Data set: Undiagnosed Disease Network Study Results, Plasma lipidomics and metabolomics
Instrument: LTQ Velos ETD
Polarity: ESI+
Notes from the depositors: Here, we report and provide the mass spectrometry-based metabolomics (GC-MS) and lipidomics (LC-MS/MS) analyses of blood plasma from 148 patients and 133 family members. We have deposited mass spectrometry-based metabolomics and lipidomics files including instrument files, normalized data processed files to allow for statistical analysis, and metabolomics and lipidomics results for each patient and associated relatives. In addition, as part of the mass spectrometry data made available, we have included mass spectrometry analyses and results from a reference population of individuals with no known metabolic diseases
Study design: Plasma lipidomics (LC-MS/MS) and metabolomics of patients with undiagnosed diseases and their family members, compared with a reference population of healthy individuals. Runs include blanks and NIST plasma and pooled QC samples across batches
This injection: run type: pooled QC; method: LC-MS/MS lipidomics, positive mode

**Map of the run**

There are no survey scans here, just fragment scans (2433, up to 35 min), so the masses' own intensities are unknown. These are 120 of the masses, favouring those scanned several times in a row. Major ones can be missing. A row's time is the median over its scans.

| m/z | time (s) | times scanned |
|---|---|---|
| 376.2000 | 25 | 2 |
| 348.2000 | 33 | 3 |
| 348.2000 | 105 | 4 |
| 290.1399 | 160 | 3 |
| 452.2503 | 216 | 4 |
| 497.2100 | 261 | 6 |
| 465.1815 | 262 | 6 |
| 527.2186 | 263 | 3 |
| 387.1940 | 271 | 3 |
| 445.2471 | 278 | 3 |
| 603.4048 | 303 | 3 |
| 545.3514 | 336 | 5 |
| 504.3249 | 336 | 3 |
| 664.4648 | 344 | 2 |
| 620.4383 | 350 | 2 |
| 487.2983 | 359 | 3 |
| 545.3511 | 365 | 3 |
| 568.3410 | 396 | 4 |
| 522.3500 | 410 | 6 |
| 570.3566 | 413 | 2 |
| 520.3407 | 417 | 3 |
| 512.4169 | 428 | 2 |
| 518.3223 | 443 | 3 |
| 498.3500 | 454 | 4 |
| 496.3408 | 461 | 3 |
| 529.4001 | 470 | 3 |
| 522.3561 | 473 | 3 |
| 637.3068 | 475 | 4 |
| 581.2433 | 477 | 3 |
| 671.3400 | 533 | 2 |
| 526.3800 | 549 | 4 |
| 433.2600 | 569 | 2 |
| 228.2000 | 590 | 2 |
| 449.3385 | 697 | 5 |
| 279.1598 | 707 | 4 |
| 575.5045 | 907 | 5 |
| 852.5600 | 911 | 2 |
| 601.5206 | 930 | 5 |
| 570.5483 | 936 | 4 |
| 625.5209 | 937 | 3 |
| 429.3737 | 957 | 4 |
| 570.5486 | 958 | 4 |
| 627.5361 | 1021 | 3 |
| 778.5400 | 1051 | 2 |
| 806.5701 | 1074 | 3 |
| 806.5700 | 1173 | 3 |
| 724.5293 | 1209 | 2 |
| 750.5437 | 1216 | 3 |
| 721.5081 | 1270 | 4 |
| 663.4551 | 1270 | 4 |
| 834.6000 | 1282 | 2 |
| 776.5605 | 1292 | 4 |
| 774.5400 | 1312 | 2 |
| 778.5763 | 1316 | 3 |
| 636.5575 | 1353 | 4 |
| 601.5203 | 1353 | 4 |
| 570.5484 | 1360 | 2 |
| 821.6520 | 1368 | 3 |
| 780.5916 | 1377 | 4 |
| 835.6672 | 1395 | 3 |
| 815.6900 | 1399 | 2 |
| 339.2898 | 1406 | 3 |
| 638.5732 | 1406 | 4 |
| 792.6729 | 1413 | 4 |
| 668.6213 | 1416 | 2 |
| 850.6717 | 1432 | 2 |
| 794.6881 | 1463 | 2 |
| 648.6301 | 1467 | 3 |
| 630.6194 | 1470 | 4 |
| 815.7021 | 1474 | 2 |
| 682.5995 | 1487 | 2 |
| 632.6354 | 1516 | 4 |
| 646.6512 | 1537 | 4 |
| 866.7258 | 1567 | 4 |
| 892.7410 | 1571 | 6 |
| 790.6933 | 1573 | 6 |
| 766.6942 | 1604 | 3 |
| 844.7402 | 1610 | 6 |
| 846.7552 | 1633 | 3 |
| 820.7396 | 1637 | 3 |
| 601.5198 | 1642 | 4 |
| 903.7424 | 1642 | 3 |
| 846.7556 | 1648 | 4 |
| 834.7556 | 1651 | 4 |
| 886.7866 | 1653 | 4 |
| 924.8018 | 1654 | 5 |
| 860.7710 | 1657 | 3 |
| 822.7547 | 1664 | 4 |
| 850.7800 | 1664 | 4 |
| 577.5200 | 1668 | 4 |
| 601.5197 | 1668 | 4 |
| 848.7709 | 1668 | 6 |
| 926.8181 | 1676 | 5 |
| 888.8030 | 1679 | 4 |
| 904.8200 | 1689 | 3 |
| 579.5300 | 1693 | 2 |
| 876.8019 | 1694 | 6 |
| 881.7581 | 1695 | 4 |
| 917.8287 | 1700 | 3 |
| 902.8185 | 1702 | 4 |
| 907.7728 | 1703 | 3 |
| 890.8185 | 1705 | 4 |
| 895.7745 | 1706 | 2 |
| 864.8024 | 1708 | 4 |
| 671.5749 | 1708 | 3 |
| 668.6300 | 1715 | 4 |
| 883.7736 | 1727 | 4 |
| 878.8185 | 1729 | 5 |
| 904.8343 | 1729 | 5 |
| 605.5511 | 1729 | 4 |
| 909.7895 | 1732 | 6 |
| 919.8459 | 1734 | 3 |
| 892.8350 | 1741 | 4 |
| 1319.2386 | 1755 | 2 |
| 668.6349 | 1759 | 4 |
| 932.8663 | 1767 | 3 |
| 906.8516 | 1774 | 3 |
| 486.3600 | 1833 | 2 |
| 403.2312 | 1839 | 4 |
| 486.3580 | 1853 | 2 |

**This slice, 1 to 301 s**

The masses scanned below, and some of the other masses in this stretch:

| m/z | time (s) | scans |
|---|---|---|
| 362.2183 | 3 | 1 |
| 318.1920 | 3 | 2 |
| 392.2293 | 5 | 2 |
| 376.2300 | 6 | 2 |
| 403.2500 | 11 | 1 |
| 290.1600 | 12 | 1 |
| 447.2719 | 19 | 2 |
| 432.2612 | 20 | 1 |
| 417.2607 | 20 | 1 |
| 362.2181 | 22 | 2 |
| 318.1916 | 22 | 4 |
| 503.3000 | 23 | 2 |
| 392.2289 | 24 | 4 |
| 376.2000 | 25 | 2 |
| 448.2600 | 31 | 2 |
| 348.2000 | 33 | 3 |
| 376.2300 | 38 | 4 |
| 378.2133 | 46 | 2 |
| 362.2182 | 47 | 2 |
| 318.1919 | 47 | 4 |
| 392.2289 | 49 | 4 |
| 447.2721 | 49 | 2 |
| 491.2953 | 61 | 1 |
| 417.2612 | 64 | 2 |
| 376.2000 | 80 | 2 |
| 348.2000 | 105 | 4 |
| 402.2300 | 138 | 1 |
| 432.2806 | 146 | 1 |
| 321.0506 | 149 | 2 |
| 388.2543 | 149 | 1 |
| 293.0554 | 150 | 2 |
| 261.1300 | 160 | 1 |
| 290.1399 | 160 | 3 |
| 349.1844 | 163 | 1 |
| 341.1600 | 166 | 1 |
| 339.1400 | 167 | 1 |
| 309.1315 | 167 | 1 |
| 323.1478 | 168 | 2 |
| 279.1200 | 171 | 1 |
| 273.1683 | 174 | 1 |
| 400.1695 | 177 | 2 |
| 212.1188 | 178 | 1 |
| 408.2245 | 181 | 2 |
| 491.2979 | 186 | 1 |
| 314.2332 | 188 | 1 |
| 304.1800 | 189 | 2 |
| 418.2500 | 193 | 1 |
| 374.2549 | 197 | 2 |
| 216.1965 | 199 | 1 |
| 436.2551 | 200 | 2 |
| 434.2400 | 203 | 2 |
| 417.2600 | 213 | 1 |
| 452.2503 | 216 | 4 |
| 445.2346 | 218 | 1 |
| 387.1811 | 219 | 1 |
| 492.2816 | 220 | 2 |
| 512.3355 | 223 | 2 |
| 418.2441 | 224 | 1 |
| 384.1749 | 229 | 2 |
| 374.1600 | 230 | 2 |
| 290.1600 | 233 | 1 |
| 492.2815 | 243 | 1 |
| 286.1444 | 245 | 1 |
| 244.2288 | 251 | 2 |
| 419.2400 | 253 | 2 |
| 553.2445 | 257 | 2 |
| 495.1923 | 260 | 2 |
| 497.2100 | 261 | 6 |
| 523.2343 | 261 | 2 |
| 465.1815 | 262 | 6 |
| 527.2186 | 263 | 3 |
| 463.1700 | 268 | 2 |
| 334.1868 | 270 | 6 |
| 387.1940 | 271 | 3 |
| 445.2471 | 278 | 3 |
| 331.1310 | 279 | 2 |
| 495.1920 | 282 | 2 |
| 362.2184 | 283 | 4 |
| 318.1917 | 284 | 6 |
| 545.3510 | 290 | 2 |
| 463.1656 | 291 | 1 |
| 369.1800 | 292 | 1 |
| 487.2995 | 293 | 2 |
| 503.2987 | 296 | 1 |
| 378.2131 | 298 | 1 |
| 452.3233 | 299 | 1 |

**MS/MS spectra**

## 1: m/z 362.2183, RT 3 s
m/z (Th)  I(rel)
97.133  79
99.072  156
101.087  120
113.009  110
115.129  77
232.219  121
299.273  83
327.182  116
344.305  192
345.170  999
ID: The ion is C17H32NO7+. A better scan would help confirm this. Some main peaks are unassigned, so the spectrum may be mixed.

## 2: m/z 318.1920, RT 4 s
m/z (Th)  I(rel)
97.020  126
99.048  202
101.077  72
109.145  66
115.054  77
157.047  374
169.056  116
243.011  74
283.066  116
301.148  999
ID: The ion is C15H28NO6+. A better scan would help confirm this. Some main peaks are unassigned, so the spectrum may be mixed.

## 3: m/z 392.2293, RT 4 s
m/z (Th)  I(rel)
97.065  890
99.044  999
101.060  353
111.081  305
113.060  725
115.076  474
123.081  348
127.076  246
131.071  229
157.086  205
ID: Best ion formula, uncertain: C18H34NO8+.

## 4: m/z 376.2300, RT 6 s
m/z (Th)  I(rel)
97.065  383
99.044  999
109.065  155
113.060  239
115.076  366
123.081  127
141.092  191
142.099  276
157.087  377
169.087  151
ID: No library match. Tentative formulas, best first: C16H35NNaO7+ 0.78. Top candidate: [M+Na]+ of C16H35NO7. Small ions: 157.087 C8H13O3+, 115.076 C6H11O2+, 113.060 C6H9O2+, 99.044 C5H7O2+, 97.065 C6H9O+.

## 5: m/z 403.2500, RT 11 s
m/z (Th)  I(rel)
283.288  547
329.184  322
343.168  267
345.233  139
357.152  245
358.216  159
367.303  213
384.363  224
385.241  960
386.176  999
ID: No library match. No formula scored well. Neutral losses: H2O to 385.241.

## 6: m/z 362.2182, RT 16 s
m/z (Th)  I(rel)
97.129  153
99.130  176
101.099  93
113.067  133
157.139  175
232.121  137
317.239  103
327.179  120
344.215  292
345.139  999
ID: The ion is C17H32NO7+. A better scan would help confirm this. Some main peaks are unassigned, so the spectrum may be mixed.

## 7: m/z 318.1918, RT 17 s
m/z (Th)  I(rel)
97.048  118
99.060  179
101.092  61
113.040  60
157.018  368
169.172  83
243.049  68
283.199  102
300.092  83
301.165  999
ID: Likely formula C15H24O6 ([M+NH4]+, ion C15H28NO6+). A better scan would help confirm this.

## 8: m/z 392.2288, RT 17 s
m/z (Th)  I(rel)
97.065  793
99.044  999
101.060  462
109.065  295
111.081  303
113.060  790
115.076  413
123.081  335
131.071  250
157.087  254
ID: Best ion formula, uncertain: C18H34NO8+.

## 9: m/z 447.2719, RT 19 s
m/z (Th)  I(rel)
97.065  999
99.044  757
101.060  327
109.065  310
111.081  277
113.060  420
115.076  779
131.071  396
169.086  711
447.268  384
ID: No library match. Tentative formulas, best first: C21H39N2O8+ 0.16. Small ions: 131.071 C6H11O3+, 115.076 C6H11O2+, 113.060 C6H9O2+, 101.060 C5H9O2+, 99.044 C5H7O2+.

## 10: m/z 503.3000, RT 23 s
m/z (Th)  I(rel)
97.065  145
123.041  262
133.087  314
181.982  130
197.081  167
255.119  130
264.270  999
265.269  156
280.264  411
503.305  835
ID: Best ion formula, uncertain: C29H43O7+. A better scan would help confirm this.

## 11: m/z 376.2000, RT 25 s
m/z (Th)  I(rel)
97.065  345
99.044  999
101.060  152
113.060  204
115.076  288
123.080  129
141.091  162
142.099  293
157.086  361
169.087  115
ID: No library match. Tentative formulas, best first: C16H31N3O5P+ 0.13. Small ions: 157.086 C8H13O3+, 141.091 C8H13O2+, 115.076 C6H11O2+, 113.060 C6H9O2+, 99.044 C5H7O2+.

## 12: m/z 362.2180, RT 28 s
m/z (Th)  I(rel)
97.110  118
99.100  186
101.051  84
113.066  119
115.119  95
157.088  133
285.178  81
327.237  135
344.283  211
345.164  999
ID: The ion is C17H32NO7+. A better scan would help confirm this. Some main peaks are unassigned, so the spectrum may be mixed.

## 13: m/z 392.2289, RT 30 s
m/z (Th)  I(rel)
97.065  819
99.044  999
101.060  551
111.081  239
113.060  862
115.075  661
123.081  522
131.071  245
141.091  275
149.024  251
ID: Best ion formula, uncertain: C18H34NO8+.

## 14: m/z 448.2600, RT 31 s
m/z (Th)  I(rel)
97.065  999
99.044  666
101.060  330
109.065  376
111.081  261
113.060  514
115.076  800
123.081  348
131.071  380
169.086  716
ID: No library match. Tentative formulas, best first: C27H34N3O3+ 0.70. Top candidate: [M+H]+ of C27H33N3O3. Small ions: 131.071 C6H11O3+, 115.076 C6H11O2+, 113.060 C6H9O2+, 99.044 C5H7O2+, 97.065 C6H9O+.

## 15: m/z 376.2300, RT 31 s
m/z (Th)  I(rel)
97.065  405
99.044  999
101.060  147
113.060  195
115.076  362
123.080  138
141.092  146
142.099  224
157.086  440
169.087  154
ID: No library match. Tentative formulas, best first: C16H35NNaO7+ 0.78. Top candidate: [M+Na]+ of C16H35NO7. Small ions: 169.087 C9H13O3+, 157.086 C8H13O3+, 115.076 C6H11O2+, 113.060 C6H9O2+, 99.044 C5H7O2+.

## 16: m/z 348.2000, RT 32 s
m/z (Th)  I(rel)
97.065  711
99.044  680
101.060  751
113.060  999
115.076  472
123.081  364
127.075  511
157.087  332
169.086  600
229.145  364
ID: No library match. No formula scored well. Small ions: 123.081 C8H11O+, 115.076 C6H11O2+, 101.060 C5H9O2+, 99.044 C5H7O2+.

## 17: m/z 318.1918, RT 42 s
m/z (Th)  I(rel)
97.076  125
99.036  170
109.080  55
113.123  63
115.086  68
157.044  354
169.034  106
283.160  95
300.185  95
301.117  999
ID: The ion is C15H28NO6+. A better scan would help confirm this. Some main peaks are unassigned, so the spectrum may be mixed.

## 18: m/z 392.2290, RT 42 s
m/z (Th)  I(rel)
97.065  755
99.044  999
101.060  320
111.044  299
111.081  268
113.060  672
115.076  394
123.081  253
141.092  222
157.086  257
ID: Best ion formula, uncertain: C18H34NO8+.

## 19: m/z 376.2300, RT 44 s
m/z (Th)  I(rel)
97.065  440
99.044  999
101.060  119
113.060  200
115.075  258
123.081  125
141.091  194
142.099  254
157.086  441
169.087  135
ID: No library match. Tentative formulas, best first: C16H35NNaO7+ 0.81. Top candidate: [M+Na]+ of C16H35NO7. Small ions: 157.086 C8H13O3+, 115.075 C6H11O2+, 113.060 C6H9O2+, 99.044 C5H7O2+, 97.065 C6H9O+.

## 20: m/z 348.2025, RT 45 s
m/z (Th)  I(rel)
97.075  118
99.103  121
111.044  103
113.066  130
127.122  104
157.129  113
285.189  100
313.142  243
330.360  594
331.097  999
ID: Best ion formula, uncertain: C16H30NO7+. A better scan would help confirm this. Some main peaks are unassigned, so the spectrum may be mixed.

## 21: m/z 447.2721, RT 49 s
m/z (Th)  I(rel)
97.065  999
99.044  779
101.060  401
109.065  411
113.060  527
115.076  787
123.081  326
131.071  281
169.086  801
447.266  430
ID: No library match. Tentative formulas, best first: C21H39N2O8+ 0.12. Small ions: 115.076 C6H11O2+, 113.060 C6H9O2+, 109.065 C7H9O+, 99.044 C5H7O2+, 97.065 C6H9O+.

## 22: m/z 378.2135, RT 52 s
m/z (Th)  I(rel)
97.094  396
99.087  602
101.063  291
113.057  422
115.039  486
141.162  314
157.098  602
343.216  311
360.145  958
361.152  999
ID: Best ion formula, uncertain: C17H32NO8+. A better scan would help confirm this. Some main peaks are unassigned, so the spectrum may be mixed.

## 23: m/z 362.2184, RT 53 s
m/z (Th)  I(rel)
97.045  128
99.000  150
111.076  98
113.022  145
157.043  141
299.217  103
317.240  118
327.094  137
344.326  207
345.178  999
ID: The ion is C17H32NO7+. A better scan would help confirm this.

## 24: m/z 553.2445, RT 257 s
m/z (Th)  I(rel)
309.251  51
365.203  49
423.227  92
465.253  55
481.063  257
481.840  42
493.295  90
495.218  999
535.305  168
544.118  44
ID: Best ion formula, uncertain: C29H38NaO9+. A better scan would help confirm this. Some main peaks are unassigned, so the spectrum may be mixed.

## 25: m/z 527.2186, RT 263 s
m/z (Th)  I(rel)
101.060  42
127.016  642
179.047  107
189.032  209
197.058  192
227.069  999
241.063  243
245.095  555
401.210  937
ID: Likely formula C22H40O10P2 ([M+H]+, ion C22H41O10P2+).
Chance of each structure for C22H40O10P2 [M+H]+:
  14% COP(=O)(OC)OCC(CO)(CO)COP(=O)(OC)Oc1ccc(C(C)(C)C)cc1C(C)(C)C (in silico)
  86% none of these

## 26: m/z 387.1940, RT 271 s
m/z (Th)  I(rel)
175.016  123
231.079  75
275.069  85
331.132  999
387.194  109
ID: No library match. Tentative formulas, best first: C19H32O6P+ 0.56; C24H28NaO3+ 0.09. Top candidate: [M+H]+ of C19H31O6P. Neutral losses: C4H8 to 331.132.

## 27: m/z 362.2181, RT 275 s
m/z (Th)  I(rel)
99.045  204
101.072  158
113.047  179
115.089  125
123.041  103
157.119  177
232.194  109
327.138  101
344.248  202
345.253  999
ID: The ion is C17H32NO7+. A better scan would help confirm this. Some main peaks are unassigned, so the spectrum may be mixed.

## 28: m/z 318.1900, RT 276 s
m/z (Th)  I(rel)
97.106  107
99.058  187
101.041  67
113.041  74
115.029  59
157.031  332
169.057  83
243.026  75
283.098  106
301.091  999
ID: The ion is C15H28NO6+. A better scan would help confirm this. Some main peaks are unassigned, so the spectrum may be mixed.

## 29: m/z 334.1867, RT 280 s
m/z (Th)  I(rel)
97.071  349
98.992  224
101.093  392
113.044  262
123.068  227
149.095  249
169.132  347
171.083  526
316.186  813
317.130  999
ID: The ion is C15H28NO7+. A better scan would help confirm this. Some main peaks are unassigned, so the spectrum may be mixed.

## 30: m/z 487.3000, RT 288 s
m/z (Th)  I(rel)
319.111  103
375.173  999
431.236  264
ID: [M+H]+ of C29H43O4P; best candidate, uncertain: CC(C)(C)c1cc2c(c(C(C)(C)C)c1)OP(=O)(O)Oc1c(cc(C(C)(C)C)cc1C(C)(C)C)C2.
Chance of each structure for C29H43O4P [M+H]+:
  52% CC(C)(C)c1cc2c(c(C(C)(C)C)c1)OP(=O)(O)Oc1c(cc(C(C)(C)C)cc1C(C)(C)C)C2
  4% CC(C)(C)c1ccc2c(C(C)(C)C)c1Cc1c(C(C)(C)C)ccc(c1C(C)(C)C)OP(=O)(O)O2
  4% COP1(=O)Oc2c(cc(C(C)(C)C)cc2C(C)(C)C)-c2cc(C(C)(C)C)cc(C(C)(C)C)c2O1
  4% CC(C)(C)c1cc2c(c(C(C)(C)C)c1)Cc1c(cc(C(C)(C)C)cc1C(C)(C)C)OP(=O)(O)O2
  36% none of these

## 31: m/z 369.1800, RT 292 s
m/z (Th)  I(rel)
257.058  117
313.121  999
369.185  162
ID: Best ion formula, uncertain: C21H25N2O4+. A better scan would help confirm this.

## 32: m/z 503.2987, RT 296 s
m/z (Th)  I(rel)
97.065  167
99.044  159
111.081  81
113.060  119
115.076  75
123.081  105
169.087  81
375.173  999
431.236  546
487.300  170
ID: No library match. No formula scored well. Small ions: 169.087 C9H13O3+, 123.081 C8H11O+, 113.060 C6H9O2+, 99.044 C5H7O2+, 97.065 C6H9O+.

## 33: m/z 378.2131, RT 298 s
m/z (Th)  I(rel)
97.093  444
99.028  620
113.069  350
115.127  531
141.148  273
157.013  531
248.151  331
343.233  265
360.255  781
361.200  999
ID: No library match. No formula scored well.

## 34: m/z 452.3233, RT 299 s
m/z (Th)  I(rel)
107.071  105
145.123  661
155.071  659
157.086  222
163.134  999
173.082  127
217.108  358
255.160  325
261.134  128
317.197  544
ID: [M+NH4]+ of C22H42O8, probably Bis[2-(2-butoxyethoxy)ethyl] hexandioate, CCCCOCCOCCOC(=O)CCCCC(=O)OCCOCCOCCCC.
Chance of each structure for C22H42O8 [M+NH4]+:
  72% Bis[2-(2-butoxyethoxy)ethyl] hexandioate, CCCCOCCOCCOC(=O)CCCCC(=O)OCCOCCOCCCC
  7% bis[2-[2-(2-methylpropoxy)ethoxy]ethyl] hexanedioate, CC(C)COCCOCCOC(=O)CCCCC(=O)OCCOCCOCC(C)C
  3% bis[2-(2-butoxyethoxy)ethyl] 3-methylpentanedioate, CCCCOCCOCCOC(=O)CC(C)CC(=O)OCCOCCOCCCC
  18% none of these

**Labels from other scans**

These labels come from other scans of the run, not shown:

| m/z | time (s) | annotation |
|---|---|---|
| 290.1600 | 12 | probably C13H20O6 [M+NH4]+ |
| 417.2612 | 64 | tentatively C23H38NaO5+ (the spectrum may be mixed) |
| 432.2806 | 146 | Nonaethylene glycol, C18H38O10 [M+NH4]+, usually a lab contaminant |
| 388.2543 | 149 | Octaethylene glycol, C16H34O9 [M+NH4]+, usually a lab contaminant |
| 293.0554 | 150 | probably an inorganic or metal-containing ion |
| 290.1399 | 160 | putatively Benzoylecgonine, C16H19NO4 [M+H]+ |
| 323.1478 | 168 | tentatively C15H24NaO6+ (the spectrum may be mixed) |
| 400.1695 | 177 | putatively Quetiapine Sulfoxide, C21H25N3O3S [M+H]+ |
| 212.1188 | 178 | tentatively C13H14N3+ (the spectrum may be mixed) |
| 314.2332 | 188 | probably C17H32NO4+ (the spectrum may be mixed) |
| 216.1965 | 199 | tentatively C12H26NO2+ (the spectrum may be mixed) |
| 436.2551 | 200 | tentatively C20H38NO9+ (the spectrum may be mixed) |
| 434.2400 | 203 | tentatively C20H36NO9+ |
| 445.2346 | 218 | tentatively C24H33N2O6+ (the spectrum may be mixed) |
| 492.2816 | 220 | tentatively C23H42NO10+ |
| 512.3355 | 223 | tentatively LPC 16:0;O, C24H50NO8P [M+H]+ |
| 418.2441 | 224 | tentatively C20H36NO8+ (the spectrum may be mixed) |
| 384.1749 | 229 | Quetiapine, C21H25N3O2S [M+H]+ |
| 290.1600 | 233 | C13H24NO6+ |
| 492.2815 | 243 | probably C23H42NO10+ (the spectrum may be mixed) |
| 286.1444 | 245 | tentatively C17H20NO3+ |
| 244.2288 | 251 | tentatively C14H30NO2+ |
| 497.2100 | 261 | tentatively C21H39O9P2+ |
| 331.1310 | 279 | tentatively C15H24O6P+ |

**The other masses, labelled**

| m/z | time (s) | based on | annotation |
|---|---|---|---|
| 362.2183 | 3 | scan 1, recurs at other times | probably C17H32NO7+ (the spectrum may be mixed) (perhaps background, or a peak's tail) |
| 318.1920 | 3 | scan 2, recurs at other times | probably C15H28NO6+ (the spectrum may be mixed) (perhaps background, or a peak's tail) |
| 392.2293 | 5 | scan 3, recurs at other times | tentatively C18H34NO8+ (perhaps background, or a peak's tail) |
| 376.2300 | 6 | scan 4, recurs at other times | not assigned (perhaps background, or a peak's tail) |
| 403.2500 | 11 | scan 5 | not assigned |
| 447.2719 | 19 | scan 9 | not assigned |
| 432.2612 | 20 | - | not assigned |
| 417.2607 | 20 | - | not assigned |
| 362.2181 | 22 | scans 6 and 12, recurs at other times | probably C17H32NO7+ (the spectrum may be mixed) (perhaps background, or a peak's tail) |
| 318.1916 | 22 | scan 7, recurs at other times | probably C15H24O6 [M+NH4]+ (perhaps background, or a peak's tail) |
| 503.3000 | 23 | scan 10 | tentatively C29H43O7+ |
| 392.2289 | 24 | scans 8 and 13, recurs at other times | tentatively C18H34NO8+ (perhaps background, or a peak's tail) |
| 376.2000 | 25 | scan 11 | not assigned |
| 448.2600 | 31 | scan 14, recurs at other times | not assigned (perhaps background, or a peak's tail) |
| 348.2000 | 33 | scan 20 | tentatively C16H30NO7+ (the spectrum may be mixed) |
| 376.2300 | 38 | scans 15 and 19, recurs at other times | not assigned (perhaps background, or a peak's tail) |
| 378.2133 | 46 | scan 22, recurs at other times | tentatively C17H32NO8+ (the spectrum may be mixed) (perhaps background, or a peak's tail) |
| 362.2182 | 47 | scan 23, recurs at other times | probably C17H32NO7+ (perhaps background, or a peak's tail) |
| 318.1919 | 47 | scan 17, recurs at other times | probably C15H28NO6+ (the spectrum may be mixed) (perhaps background, or a peak's tail) |
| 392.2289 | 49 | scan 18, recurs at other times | tentatively C18H34NO8+ (perhaps background, or a peak's tail) |
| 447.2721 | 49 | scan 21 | not assigned |
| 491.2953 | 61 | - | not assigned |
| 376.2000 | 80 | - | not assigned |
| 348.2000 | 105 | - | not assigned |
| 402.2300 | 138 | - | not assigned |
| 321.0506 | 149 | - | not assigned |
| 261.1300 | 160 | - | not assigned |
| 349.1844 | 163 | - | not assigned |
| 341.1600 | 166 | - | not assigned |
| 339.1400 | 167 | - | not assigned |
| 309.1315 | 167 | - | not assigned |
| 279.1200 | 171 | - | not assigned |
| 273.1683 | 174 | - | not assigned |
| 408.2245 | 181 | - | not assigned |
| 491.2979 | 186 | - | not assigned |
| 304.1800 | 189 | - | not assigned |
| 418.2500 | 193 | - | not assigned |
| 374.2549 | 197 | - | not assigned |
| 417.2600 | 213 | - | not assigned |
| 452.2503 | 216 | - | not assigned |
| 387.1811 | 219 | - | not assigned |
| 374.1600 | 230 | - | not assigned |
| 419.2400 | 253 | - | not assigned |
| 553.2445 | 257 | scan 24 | tentatively C29H38NaO9+ (the spectrum may be mixed) |
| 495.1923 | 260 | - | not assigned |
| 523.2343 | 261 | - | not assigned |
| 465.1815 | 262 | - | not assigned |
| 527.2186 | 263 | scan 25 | probably C22H40O10P2 [M+H]+ |
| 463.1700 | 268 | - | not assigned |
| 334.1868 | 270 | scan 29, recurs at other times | probably C15H28NO7+ (the spectrum may be mixed) (perhaps background, or a peak's tail) |
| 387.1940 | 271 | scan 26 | not assigned |
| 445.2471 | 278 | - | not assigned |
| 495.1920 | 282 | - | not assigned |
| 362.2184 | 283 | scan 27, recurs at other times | probably C17H32NO7+ (the spectrum may be mixed) (perhaps background, or a peak's tail) |
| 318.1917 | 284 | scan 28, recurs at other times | probably C15H28NO6+ (the spectrum may be mixed) (perhaps background, or a peak's tail) |
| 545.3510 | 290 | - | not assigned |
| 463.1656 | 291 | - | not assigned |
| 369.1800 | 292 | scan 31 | tentatively C21H25N2O4+ |
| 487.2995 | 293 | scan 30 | tentatively CC(C)(C)c1cc2c(c(C(C)(C)C)c1)OP(=O)(O)Oc1c(cc(C(C)(C)C)cc1C(C)(C)C)C2, C29H43O4P [M+H]+, usually a lab contaminant |
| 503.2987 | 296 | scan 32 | not assigned |
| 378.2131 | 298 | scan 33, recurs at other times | not assigned (perhaps background, or a peak's tail) |
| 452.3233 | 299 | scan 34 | likely Bis[2-(2-butoxyethoxy)ethyl] hexandioate, C22H42O8 [M+NH4]+, usually a lab contaminant |